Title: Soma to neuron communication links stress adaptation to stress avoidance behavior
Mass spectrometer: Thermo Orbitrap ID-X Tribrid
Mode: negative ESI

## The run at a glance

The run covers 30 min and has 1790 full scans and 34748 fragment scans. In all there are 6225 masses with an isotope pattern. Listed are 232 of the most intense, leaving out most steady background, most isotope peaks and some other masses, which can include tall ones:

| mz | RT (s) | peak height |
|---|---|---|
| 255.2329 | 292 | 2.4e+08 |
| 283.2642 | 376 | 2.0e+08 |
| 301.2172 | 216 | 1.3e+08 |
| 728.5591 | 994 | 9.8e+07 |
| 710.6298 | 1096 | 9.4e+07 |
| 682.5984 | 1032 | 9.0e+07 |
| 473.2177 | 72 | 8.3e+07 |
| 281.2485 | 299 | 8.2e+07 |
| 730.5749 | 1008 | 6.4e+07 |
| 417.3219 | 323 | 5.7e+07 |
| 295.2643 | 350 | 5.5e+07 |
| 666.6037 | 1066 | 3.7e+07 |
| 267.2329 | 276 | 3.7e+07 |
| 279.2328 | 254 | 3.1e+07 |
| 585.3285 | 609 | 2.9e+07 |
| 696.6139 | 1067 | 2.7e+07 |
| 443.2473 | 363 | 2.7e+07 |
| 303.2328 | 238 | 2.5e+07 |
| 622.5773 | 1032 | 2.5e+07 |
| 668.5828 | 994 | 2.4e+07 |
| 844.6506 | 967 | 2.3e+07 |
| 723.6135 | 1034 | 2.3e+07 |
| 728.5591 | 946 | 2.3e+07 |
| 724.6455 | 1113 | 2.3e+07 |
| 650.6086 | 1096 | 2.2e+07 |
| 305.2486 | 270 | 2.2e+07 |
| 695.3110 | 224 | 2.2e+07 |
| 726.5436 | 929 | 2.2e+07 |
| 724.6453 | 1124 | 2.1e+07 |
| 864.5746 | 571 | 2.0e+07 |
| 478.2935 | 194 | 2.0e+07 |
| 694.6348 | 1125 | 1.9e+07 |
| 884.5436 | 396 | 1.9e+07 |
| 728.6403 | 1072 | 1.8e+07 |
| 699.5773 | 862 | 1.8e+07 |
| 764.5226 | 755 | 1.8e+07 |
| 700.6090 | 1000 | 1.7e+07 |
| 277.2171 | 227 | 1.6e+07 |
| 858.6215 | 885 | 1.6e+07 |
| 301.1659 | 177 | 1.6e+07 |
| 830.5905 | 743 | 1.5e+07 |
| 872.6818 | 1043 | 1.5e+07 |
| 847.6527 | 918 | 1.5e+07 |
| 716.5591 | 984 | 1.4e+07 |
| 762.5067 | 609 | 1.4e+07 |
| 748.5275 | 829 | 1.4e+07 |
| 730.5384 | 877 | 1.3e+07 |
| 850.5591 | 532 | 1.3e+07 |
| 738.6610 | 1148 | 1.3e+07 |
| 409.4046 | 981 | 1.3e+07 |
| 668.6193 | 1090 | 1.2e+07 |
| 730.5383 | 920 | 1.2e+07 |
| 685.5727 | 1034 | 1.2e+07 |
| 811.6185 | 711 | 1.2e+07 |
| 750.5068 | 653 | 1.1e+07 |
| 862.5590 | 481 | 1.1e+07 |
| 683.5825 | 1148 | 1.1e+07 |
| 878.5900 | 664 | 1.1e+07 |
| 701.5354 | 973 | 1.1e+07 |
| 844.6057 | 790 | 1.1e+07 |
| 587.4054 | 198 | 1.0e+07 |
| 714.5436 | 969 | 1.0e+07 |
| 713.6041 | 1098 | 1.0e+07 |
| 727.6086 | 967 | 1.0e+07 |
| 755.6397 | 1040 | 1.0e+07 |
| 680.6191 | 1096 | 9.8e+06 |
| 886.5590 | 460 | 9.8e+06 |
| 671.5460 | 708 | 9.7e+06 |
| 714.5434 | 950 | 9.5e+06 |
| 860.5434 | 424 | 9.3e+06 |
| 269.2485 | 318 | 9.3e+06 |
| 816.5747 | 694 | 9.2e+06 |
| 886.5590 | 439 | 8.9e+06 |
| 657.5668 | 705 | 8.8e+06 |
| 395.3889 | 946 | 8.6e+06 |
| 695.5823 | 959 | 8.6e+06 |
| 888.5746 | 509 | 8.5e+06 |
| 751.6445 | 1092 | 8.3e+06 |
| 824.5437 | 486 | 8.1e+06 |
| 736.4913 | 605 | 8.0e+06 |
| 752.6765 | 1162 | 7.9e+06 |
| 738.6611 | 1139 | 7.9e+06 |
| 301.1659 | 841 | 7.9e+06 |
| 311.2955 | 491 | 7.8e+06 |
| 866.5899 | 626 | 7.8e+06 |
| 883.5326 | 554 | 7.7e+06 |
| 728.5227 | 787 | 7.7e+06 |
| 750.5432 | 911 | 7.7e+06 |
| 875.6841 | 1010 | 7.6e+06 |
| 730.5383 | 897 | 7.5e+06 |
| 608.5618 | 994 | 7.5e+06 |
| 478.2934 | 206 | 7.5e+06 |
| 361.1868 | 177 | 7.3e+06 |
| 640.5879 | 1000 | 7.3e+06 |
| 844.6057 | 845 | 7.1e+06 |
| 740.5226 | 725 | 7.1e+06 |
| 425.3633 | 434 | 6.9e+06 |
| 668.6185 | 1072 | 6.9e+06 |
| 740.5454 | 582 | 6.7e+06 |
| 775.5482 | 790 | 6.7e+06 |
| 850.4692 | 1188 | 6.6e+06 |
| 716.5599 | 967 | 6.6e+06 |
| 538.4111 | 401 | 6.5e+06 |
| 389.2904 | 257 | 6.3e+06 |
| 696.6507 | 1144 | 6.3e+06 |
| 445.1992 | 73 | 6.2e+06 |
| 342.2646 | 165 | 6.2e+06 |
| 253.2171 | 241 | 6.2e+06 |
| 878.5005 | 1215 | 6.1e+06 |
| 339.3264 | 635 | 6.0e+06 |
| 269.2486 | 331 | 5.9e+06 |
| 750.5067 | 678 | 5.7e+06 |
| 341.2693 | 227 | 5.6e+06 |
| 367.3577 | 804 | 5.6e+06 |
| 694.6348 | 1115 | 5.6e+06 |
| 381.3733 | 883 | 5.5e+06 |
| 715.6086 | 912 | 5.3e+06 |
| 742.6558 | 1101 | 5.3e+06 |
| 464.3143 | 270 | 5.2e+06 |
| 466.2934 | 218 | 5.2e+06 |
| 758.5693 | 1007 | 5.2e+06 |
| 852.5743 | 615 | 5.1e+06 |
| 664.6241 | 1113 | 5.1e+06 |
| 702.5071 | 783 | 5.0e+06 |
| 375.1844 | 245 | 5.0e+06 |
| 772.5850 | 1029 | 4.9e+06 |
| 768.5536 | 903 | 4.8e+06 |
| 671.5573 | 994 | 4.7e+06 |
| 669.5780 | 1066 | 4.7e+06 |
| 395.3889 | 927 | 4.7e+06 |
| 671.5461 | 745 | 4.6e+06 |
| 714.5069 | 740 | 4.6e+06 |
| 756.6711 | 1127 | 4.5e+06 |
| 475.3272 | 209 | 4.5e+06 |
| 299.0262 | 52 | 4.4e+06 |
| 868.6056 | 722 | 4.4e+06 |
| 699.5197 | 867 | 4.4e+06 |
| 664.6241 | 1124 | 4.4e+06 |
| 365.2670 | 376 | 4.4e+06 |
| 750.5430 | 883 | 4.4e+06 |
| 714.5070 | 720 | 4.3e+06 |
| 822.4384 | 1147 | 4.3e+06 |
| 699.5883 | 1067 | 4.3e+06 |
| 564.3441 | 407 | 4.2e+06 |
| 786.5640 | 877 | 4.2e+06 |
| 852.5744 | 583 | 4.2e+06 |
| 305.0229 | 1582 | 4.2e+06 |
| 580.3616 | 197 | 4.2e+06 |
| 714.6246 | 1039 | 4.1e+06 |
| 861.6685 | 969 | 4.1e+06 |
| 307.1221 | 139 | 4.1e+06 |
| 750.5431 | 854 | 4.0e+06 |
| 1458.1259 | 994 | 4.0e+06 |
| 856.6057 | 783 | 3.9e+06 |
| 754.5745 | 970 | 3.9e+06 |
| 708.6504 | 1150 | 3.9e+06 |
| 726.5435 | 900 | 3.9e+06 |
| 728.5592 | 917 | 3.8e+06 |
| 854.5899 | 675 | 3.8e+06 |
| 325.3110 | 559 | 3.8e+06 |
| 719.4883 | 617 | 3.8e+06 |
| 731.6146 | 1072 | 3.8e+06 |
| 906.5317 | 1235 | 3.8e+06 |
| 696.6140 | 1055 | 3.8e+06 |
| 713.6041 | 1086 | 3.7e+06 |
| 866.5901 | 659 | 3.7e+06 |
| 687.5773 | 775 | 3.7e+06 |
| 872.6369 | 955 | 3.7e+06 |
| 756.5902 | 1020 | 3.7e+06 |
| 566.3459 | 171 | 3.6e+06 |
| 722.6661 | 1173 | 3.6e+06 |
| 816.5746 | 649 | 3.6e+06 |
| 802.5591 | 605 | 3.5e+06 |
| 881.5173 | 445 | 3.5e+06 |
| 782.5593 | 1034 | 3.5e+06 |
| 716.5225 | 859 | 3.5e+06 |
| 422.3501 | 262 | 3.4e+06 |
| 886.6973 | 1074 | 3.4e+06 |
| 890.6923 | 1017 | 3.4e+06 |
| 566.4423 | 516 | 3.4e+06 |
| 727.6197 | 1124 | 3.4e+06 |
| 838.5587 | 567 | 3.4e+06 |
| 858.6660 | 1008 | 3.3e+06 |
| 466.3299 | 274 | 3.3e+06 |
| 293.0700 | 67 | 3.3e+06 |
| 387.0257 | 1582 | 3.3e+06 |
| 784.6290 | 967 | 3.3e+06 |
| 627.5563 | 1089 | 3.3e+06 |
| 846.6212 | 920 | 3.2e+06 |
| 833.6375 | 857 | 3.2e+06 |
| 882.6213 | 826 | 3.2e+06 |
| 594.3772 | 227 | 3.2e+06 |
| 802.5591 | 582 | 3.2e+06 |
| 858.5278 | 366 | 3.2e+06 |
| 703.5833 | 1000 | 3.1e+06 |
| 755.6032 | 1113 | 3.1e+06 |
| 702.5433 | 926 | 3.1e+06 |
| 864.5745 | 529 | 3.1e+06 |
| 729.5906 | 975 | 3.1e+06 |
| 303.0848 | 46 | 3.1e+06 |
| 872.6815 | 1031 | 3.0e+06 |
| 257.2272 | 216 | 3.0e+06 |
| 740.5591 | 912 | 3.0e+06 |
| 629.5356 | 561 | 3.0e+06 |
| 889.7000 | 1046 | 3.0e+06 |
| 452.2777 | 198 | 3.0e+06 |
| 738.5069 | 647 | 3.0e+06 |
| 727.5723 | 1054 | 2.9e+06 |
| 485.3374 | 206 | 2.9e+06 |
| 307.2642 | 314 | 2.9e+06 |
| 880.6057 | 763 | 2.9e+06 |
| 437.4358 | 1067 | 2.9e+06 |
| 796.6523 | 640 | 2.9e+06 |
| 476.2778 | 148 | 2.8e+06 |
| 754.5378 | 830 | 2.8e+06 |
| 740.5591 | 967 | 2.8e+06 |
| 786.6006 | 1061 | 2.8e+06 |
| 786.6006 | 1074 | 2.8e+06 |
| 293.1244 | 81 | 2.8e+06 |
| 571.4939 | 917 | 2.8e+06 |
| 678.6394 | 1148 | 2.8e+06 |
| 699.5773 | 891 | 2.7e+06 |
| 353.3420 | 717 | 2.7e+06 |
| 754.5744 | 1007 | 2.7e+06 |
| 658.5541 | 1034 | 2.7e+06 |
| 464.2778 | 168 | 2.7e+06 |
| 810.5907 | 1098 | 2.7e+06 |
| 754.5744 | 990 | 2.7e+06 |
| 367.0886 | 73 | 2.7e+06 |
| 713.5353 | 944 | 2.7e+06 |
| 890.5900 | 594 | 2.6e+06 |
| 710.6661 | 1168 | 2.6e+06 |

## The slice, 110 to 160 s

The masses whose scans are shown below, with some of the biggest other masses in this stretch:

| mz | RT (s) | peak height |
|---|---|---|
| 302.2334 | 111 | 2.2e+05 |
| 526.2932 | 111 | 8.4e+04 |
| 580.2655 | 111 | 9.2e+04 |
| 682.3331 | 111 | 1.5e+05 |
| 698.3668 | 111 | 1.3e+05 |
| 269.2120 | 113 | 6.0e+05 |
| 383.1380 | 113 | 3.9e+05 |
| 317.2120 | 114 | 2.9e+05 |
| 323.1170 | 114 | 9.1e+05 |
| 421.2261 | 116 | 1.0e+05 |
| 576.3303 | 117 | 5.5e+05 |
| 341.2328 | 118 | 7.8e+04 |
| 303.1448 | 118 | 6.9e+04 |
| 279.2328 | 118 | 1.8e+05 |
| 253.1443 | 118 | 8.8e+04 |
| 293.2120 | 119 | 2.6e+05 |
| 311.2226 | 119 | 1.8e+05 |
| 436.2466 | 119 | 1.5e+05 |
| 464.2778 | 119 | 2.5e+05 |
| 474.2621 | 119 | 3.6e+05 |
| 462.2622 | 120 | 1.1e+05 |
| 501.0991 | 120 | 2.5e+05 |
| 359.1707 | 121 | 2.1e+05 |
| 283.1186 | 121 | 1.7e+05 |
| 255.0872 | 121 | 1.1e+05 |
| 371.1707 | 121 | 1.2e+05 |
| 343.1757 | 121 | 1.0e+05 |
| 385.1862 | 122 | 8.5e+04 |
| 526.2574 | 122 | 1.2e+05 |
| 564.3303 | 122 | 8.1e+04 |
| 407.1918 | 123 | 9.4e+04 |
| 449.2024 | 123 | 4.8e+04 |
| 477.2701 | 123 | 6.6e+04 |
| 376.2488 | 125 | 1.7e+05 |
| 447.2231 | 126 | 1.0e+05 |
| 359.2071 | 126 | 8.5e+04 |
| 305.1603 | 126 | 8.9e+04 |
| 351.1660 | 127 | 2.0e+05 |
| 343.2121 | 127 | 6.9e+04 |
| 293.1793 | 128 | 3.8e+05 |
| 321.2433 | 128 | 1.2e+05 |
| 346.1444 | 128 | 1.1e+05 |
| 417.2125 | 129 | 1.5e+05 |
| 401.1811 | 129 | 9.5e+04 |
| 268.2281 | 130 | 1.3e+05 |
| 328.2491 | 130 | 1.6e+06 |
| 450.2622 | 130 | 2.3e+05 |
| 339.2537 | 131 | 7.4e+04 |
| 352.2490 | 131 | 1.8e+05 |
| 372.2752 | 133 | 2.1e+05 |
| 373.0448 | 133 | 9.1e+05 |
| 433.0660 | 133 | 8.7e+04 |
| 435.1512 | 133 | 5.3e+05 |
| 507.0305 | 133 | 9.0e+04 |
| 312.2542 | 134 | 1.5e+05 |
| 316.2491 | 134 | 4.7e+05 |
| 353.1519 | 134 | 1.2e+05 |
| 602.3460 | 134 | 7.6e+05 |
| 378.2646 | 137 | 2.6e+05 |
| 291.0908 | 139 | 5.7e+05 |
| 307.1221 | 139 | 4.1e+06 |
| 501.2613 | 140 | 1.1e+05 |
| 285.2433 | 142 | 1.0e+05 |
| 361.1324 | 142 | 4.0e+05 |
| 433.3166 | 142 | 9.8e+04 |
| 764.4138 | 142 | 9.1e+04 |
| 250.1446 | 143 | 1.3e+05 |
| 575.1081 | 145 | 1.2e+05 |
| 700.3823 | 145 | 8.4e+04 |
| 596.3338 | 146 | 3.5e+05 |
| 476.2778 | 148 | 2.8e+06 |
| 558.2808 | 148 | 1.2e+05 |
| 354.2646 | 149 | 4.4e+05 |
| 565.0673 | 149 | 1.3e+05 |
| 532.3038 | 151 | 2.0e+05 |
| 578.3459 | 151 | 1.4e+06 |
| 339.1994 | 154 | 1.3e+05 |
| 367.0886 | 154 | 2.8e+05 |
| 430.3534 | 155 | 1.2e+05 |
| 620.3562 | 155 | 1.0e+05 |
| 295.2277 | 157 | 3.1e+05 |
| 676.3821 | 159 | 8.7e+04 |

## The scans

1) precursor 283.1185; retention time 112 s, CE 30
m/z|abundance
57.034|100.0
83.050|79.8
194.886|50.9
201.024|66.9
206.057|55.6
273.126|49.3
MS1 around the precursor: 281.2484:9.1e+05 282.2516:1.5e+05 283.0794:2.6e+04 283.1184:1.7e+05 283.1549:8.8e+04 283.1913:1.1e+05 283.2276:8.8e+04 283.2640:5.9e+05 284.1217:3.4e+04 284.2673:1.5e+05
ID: Tentative composition C14H19O6-. This scan alone may not settle the call. The spectrum may be mixed.

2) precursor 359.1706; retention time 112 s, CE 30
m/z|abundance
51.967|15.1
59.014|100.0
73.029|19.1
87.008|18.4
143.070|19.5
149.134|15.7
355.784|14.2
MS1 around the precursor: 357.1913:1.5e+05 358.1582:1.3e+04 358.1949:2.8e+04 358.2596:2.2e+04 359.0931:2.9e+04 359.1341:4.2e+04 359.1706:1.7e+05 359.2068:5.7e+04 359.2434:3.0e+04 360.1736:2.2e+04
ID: Tentative composition C17H27O8-.
Peaks: m/z 149.134 C11H17-; m/z 87.008 C3H3O3-; m/z 73.029 C3H5O2-; m/z 59.014 C2H3O2-

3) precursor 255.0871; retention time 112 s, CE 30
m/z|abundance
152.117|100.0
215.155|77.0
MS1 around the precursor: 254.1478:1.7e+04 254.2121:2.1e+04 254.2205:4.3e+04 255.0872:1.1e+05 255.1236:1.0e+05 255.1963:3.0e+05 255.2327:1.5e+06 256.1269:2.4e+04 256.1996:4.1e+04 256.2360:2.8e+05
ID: Tentative composition C12H15O6-. This scan alone may not settle the call. The spectrum may be mixed.

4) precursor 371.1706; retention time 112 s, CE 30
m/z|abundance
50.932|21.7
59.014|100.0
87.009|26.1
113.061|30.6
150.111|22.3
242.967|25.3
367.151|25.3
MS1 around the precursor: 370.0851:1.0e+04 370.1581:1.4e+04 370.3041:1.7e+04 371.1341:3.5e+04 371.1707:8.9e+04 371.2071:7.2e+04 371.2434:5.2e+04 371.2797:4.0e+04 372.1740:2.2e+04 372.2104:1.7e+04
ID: Tentative composition C18H27O8-. The spectrum may be mixed.
Peaks: m/z 113.061 C6H9O2-; m/z 87.009 C3H3O3-; m/z 59.014 C2H3O2-

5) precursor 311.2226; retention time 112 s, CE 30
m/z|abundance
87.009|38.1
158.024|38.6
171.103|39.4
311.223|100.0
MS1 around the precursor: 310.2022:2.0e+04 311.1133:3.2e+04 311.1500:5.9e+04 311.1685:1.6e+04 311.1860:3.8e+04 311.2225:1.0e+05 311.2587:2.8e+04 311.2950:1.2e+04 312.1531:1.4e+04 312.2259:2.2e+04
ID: Tentative composition C18H31O4-. The spectrum may be mixed.
Peaks: m/z 311.223 C18H31O4- (precursor); m/z 171.103 C9H15O3-; m/z 87.009 C3H3O3-

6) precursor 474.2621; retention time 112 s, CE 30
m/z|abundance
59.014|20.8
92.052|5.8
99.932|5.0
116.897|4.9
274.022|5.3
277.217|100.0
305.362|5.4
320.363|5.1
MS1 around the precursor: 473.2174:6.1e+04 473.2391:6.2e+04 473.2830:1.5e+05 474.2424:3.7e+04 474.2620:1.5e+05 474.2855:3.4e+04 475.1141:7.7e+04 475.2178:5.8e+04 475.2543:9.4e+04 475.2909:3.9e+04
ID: Likely the lipid LPE 18:3 (C23H42NO7P, [M-H]-).
Peaks: m/z 277.217 C18H29O2-; m/z 59.014 C2H3O2-

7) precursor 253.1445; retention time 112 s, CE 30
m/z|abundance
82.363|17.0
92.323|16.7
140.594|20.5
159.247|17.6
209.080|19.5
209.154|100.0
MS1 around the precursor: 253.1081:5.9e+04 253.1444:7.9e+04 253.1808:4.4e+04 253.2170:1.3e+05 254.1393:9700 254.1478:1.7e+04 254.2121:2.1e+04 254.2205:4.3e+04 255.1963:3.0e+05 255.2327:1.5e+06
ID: Likely formula C14H22O4 ([M-H]-, ion C14H21O4-). This scan alone may not settle the call. The spectrum may be mixed.
Peaks: m/z 209.154 C13H21O2- loss of CO2
Possible structures for C14H22O4 [M-H]- (probability): C=C1C(=O)OC(CCCCCCCC)C1C(=O)O: 0.29; 4-methyl-2-octyl-5-oxo-2H-furan-3-carboxylic acid, CCCCCCCCC1OC(=O)C(C)=C1C(=O)O: 0.04; none of these: 0.67

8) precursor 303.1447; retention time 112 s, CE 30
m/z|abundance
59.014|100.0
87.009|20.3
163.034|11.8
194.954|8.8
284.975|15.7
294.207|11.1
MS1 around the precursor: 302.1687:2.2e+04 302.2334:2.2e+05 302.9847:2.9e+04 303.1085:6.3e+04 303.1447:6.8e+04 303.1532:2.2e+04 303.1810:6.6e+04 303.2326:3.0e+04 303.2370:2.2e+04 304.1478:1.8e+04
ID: Tentative composition C14H23O7-. This scan alone may not settle the call. The spectrum may be mixed.
Peaks: m/z 87.009 C3H3O3-; m/z 59.014 C2H3O2-

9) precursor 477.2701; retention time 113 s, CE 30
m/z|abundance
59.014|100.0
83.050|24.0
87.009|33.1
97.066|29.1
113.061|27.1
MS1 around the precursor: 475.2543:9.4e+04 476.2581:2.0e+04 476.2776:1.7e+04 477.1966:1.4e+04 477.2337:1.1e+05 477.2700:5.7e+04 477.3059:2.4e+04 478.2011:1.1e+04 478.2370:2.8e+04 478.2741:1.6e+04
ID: Tentative composition C23H41O10-. Another ion of the same compound would help confirm this. The spectrum may be mixed.
Peaks: m/z 113.061 C6H9O2-; m/z 97.066 C6H9O-; m/z 87.009 C3H3O3-; m/z 83.050 C5H7O-; m/z 59.014 C2H3O2-

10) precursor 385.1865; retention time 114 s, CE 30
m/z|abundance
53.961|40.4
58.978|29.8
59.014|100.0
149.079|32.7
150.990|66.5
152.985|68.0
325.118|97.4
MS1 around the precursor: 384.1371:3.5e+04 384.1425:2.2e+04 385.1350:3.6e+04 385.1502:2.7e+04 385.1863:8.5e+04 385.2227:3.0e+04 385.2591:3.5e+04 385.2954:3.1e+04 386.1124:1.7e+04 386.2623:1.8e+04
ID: Tentative composition C19H29O8-. This scan alone may not settle the call. Much of the strong signal is not assigned to this ion. The spectrum may be mixed.

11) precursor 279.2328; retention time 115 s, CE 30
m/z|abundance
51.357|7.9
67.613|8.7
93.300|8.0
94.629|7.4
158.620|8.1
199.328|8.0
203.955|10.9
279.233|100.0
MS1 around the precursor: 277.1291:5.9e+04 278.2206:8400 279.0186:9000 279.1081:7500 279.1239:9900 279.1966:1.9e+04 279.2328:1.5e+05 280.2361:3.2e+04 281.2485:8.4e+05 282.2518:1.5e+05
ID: Tentative composition C18H31O2-. Another ion of the same compound would help confirm this.

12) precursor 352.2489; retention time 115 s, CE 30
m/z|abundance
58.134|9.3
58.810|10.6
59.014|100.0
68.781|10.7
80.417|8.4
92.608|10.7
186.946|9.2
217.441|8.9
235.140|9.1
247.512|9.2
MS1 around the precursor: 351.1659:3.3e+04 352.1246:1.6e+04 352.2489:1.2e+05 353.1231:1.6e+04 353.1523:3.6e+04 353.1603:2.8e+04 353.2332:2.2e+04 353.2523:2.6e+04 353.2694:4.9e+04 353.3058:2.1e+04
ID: Composition C20H34NO4-; not identified further.
Peaks: m/z 59.014 C2H3O2-

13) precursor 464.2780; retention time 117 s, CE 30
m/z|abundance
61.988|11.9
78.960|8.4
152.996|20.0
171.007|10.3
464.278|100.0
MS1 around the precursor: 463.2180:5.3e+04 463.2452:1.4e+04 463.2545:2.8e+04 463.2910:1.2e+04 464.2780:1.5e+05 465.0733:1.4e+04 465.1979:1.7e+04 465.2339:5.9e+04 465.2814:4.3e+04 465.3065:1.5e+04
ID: Composition C22H43NO7P-; not identified further.
Peaks: m/z 464.278 C22H43NO7P- (precursor); m/z 171.007 C3H8O6P-; m/z 152.996 C3H6O5P-; m/z 78.960 O3P-

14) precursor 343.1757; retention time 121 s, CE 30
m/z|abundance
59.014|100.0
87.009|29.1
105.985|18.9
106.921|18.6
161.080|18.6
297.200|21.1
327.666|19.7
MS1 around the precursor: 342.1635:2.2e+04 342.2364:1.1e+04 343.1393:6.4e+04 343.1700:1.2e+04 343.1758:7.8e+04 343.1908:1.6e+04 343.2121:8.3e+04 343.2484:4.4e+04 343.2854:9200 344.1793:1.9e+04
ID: Tentative composition C17H27O7-. The spectrum may be mixed.
Peaks: m/z 87.009 C3H3O3-; m/z 59.014 C2H3O2-

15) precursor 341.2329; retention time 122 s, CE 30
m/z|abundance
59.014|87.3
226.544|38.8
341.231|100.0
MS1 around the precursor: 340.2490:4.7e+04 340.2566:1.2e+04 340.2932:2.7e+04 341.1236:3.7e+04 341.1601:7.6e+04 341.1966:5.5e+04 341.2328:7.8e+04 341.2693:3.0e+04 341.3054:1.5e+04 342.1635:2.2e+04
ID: Composition C19H33O5-; not identified further. This scan alone may not settle the call. The spectrum may be mixed.
Peaks: m/z 341.231 C19H33O5- (precursor); m/z 59.014 C2H3O2-

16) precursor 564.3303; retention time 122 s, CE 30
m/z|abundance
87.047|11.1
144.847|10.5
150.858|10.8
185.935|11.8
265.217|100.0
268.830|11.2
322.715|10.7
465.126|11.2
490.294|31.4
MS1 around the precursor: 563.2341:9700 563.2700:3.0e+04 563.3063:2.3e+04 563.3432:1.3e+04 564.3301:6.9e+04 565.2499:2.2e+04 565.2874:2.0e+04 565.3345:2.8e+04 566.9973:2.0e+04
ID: A weak lead: LPC 17:2, C25H48NO7P, [M+CH3COO]-. This scan alone may not settle the call.
Peaks: m/z 490.294 C24H45NO7P- loss of C3H6O2; m/z 265.217 C17H29O2-

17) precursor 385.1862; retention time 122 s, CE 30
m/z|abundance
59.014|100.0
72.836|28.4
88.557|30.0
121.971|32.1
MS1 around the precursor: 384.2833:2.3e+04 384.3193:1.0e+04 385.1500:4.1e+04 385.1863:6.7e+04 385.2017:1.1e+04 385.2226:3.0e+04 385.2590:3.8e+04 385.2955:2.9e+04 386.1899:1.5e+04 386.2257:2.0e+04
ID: Tentative composition C19H29O8-. This scan alone may not settle the call. The spectrum may be mixed.
Peaks: m/z 59.014 C2H3O2-

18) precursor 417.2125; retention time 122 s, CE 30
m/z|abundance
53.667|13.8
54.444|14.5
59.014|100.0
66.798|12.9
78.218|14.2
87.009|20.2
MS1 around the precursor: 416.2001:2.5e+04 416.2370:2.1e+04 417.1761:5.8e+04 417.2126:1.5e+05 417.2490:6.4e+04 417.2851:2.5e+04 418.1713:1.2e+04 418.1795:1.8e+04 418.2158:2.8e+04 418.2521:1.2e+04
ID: Composition C20H33O9-; not identified further.
Peaks: m/z 87.009 C3H3O3-; m/z 59.014 C2H3O2-

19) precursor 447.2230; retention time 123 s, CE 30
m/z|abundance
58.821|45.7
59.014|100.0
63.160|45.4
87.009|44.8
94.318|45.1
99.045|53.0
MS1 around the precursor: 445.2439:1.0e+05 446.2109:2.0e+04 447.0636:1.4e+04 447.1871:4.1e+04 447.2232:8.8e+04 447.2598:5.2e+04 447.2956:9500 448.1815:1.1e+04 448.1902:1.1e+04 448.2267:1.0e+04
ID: Composition C21H35O10-; not identified further. The spectrum may be mixed.
Peaks: m/z 99.045 C5H7O2-; m/z 87.009 C3H3O3-; m/z 59.014 C2H3O2-

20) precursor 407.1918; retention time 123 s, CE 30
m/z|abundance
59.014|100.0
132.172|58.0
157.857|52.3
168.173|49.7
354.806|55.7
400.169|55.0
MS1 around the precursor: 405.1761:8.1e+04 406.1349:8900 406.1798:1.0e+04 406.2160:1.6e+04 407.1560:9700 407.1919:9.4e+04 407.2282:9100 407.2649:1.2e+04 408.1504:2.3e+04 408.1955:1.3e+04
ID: Composition C18H31O10-; not identified further. This scan alone may not settle the call. Much of the strong signal is not assigned to this ion.

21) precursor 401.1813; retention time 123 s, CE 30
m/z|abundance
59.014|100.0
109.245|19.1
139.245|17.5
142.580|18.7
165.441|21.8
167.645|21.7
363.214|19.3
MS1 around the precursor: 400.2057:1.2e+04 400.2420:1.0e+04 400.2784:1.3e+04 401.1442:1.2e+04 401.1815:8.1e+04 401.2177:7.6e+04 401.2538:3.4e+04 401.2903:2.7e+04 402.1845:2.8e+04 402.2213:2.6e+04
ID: Composition C19H29O9-; not identified further. This scan alone may not settle the call. Much of the strong signal is not assigned to this ion. The spectrum may be mixed.

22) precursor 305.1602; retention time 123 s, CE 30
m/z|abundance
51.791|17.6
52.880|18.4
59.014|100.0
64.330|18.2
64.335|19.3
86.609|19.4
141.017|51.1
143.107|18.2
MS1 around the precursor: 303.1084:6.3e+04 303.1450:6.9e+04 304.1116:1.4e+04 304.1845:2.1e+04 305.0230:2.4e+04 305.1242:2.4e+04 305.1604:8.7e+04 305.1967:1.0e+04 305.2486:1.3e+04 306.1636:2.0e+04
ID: Tentative composition C14H25O7-. Much of the strong signal is not assigned to this ion.

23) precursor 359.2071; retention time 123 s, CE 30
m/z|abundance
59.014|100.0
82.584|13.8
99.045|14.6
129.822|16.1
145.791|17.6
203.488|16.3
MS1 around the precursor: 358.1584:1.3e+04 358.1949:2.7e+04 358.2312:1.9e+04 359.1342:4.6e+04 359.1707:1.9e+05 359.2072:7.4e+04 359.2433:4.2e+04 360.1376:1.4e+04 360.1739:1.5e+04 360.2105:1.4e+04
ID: Composition C18H31O7-; not identified further. The spectrum may be mixed.
Peaks: m/z 99.045 C5H7O2-; m/z 59.014 C2H3O2-

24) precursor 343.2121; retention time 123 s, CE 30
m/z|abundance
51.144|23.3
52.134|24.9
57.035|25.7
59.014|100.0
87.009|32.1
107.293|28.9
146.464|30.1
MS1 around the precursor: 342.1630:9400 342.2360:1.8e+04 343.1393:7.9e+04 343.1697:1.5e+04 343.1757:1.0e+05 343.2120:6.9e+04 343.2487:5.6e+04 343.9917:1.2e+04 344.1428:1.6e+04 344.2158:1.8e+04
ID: Composition C18H31O6-; not identified further. The spectrum may be mixed.
Peaks: m/z 87.009 C3H3O3-; m/z 59.014 C2H3O2-; m/z 57.035 C3H5O-

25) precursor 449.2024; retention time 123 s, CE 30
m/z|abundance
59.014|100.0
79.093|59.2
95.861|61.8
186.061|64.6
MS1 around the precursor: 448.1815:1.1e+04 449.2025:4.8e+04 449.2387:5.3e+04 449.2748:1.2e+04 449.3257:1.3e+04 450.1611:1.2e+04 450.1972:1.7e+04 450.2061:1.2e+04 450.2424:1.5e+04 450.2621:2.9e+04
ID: Tentative composition C20H33O11-. Another ion of the same compound would help confirm this. Much of the strong signal is not assigned to this ion. The spectrum may be mixed.

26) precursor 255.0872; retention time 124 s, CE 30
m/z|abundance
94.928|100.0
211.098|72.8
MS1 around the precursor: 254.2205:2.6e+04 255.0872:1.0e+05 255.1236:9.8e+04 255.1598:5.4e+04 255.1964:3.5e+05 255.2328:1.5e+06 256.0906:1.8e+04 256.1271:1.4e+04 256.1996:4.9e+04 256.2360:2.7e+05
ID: Tentative composition C12H15O6-. This scan alone may not settle the call. The spectrum may be mixed.

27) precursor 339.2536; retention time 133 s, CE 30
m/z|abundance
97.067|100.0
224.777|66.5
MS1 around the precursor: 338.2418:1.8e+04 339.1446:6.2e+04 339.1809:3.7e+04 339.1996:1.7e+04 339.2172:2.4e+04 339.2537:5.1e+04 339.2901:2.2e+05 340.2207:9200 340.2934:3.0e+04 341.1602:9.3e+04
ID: Tentative composition C20H35O4-. Another ion of the same compound would help confirm this. The spectrum may be mixed.
Peaks: m/z 97.067 C6H9O-

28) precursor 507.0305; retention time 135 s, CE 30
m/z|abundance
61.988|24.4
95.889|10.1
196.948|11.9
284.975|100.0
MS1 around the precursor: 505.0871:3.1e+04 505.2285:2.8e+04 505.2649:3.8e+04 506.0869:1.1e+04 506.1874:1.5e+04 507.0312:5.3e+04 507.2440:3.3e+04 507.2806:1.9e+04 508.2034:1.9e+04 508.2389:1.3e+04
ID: Likely inorganic or metal-containing ion.

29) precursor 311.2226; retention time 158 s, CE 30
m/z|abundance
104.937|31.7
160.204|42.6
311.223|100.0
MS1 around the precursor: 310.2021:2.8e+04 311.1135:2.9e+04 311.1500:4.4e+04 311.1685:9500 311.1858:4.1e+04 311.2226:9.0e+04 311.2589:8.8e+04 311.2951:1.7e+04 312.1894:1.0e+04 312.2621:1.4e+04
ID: Tentative composition C18H31O4-. This scan alone may not settle the call. The spectrum may be mixed.

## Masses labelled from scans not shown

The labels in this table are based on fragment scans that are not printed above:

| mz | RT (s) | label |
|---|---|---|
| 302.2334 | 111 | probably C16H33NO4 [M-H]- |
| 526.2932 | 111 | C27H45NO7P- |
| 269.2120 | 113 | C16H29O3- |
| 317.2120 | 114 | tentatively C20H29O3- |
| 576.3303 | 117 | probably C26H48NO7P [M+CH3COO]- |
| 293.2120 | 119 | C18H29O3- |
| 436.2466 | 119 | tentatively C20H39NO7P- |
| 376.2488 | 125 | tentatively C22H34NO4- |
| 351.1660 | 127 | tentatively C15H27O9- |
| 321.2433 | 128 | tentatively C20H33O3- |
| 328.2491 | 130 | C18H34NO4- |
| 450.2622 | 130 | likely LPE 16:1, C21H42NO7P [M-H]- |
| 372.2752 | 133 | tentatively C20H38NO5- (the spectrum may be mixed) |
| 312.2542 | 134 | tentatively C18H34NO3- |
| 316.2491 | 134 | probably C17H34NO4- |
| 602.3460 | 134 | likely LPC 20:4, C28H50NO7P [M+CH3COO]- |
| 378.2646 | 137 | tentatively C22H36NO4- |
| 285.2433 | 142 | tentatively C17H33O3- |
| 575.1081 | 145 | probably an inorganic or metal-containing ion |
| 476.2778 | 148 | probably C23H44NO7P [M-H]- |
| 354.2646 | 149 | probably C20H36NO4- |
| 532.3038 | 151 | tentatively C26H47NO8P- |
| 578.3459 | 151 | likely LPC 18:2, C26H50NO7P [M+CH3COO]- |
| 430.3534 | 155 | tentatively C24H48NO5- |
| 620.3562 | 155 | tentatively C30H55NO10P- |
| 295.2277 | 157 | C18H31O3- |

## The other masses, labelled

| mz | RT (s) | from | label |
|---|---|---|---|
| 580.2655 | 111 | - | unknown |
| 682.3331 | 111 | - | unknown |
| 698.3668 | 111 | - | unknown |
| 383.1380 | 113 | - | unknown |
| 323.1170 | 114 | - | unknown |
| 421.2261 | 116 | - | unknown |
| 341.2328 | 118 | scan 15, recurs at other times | probably C19H33O5- (the spectrum may be mixed) (perhaps background, or a peak's tail) |
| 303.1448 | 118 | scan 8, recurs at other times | tentatively C14H23O7- (the spectrum may be mixed) (perhaps background, or a peak's tail) |
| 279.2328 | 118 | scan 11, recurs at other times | tentatively C18H31O2- (perhaps background, or a peak's tail) |
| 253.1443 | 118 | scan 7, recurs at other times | probably C14H22O4 [M-H]- (the spectrum may be mixed) (perhaps background, or a peak's tail) |
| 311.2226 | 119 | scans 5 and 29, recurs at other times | tentatively C18H31O4- (the spectrum may be mixed) (perhaps background, or a peak's tail) |
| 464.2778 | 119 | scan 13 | C22H43NO7P- |
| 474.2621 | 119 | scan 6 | likely LPE 18:3, C23H42NO7P [M-H]- |
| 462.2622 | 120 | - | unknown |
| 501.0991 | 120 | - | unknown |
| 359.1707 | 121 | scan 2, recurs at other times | tentatively C17H27O8- (perhaps background, or a peak's tail) |
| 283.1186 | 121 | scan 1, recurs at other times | tentatively C14H19O6- (the spectrum may be mixed) (perhaps background, or a peak's tail) |
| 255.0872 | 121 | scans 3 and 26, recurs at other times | tentatively C12H15O6- (the spectrum may be mixed) (perhaps background, or a peak's tail) |
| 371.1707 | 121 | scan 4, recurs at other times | tentatively C18H27O8- (the spectrum may be mixed) (perhaps background, or a peak's tail) |
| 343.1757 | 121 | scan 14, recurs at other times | tentatively C17H27O7- (the spectrum may be mixed) (perhaps background, or a peak's tail) |
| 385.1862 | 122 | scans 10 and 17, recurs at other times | tentatively C19H29O8- (the spectrum may be mixed) (perhaps background, or a peak's tail) |
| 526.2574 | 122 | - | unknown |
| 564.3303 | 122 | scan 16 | tentatively LPC 17:2, C25H48NO7P [M+CH3COO]- |
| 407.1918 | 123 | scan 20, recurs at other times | probably C18H31O10- (the spectrum may be mixed) (perhaps background, or a peak's tail) |
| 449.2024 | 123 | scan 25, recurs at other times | tentatively C20H33O11- (the spectrum may be mixed) (perhaps background, or a peak's tail) |
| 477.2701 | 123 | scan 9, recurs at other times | tentatively C23H41O10- (the spectrum may be mixed) (perhaps background, or a peak's tail) |
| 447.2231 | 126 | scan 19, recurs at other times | C21H35O10- (the spectrum may be mixed) (perhaps background, or a peak's tail) |
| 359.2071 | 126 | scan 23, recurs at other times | C18H31O7- (the spectrum may be mixed) (perhaps background, or a peak's tail) |
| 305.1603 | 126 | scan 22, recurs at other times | tentatively C14H25O7- (the spectrum may be mixed) (perhaps background, or a peak's tail) |
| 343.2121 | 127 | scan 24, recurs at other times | C18H31O6- (the spectrum may be mixed) (perhaps background, or a peak's tail) |
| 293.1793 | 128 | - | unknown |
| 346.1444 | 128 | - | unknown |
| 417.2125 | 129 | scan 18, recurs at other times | C20H33O9- (perhaps background, or a peak's tail) |
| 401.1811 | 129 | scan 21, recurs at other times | probably C19H29O9- (the spectrum may be mixed) (perhaps background, or a peak's tail) |
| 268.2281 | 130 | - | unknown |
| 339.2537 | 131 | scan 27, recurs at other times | tentatively C20H35O4- (the spectrum may be mixed) (perhaps background, or a peak's tail) |
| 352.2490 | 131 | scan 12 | C20H34NO4- |
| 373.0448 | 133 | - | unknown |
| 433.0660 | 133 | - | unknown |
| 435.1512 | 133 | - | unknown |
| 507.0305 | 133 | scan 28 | probably an inorganic or metal-containing ion |
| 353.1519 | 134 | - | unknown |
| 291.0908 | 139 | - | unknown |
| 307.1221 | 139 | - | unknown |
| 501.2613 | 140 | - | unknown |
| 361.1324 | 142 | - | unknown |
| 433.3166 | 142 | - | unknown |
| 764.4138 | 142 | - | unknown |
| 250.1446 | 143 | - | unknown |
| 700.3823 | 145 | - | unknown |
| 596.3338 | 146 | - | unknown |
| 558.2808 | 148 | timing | probably [M-H+CH3COONa]- of the molecule that gives 476.2778 (C23H44NO7P) |
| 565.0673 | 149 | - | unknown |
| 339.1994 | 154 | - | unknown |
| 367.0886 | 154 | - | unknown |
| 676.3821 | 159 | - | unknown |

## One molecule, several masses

- At 148 s, 2 masses probably come from one molecule, C23H44NO7P: 476.2778 [M-H]- and 558.2808 [M-H+CH3COONa]-.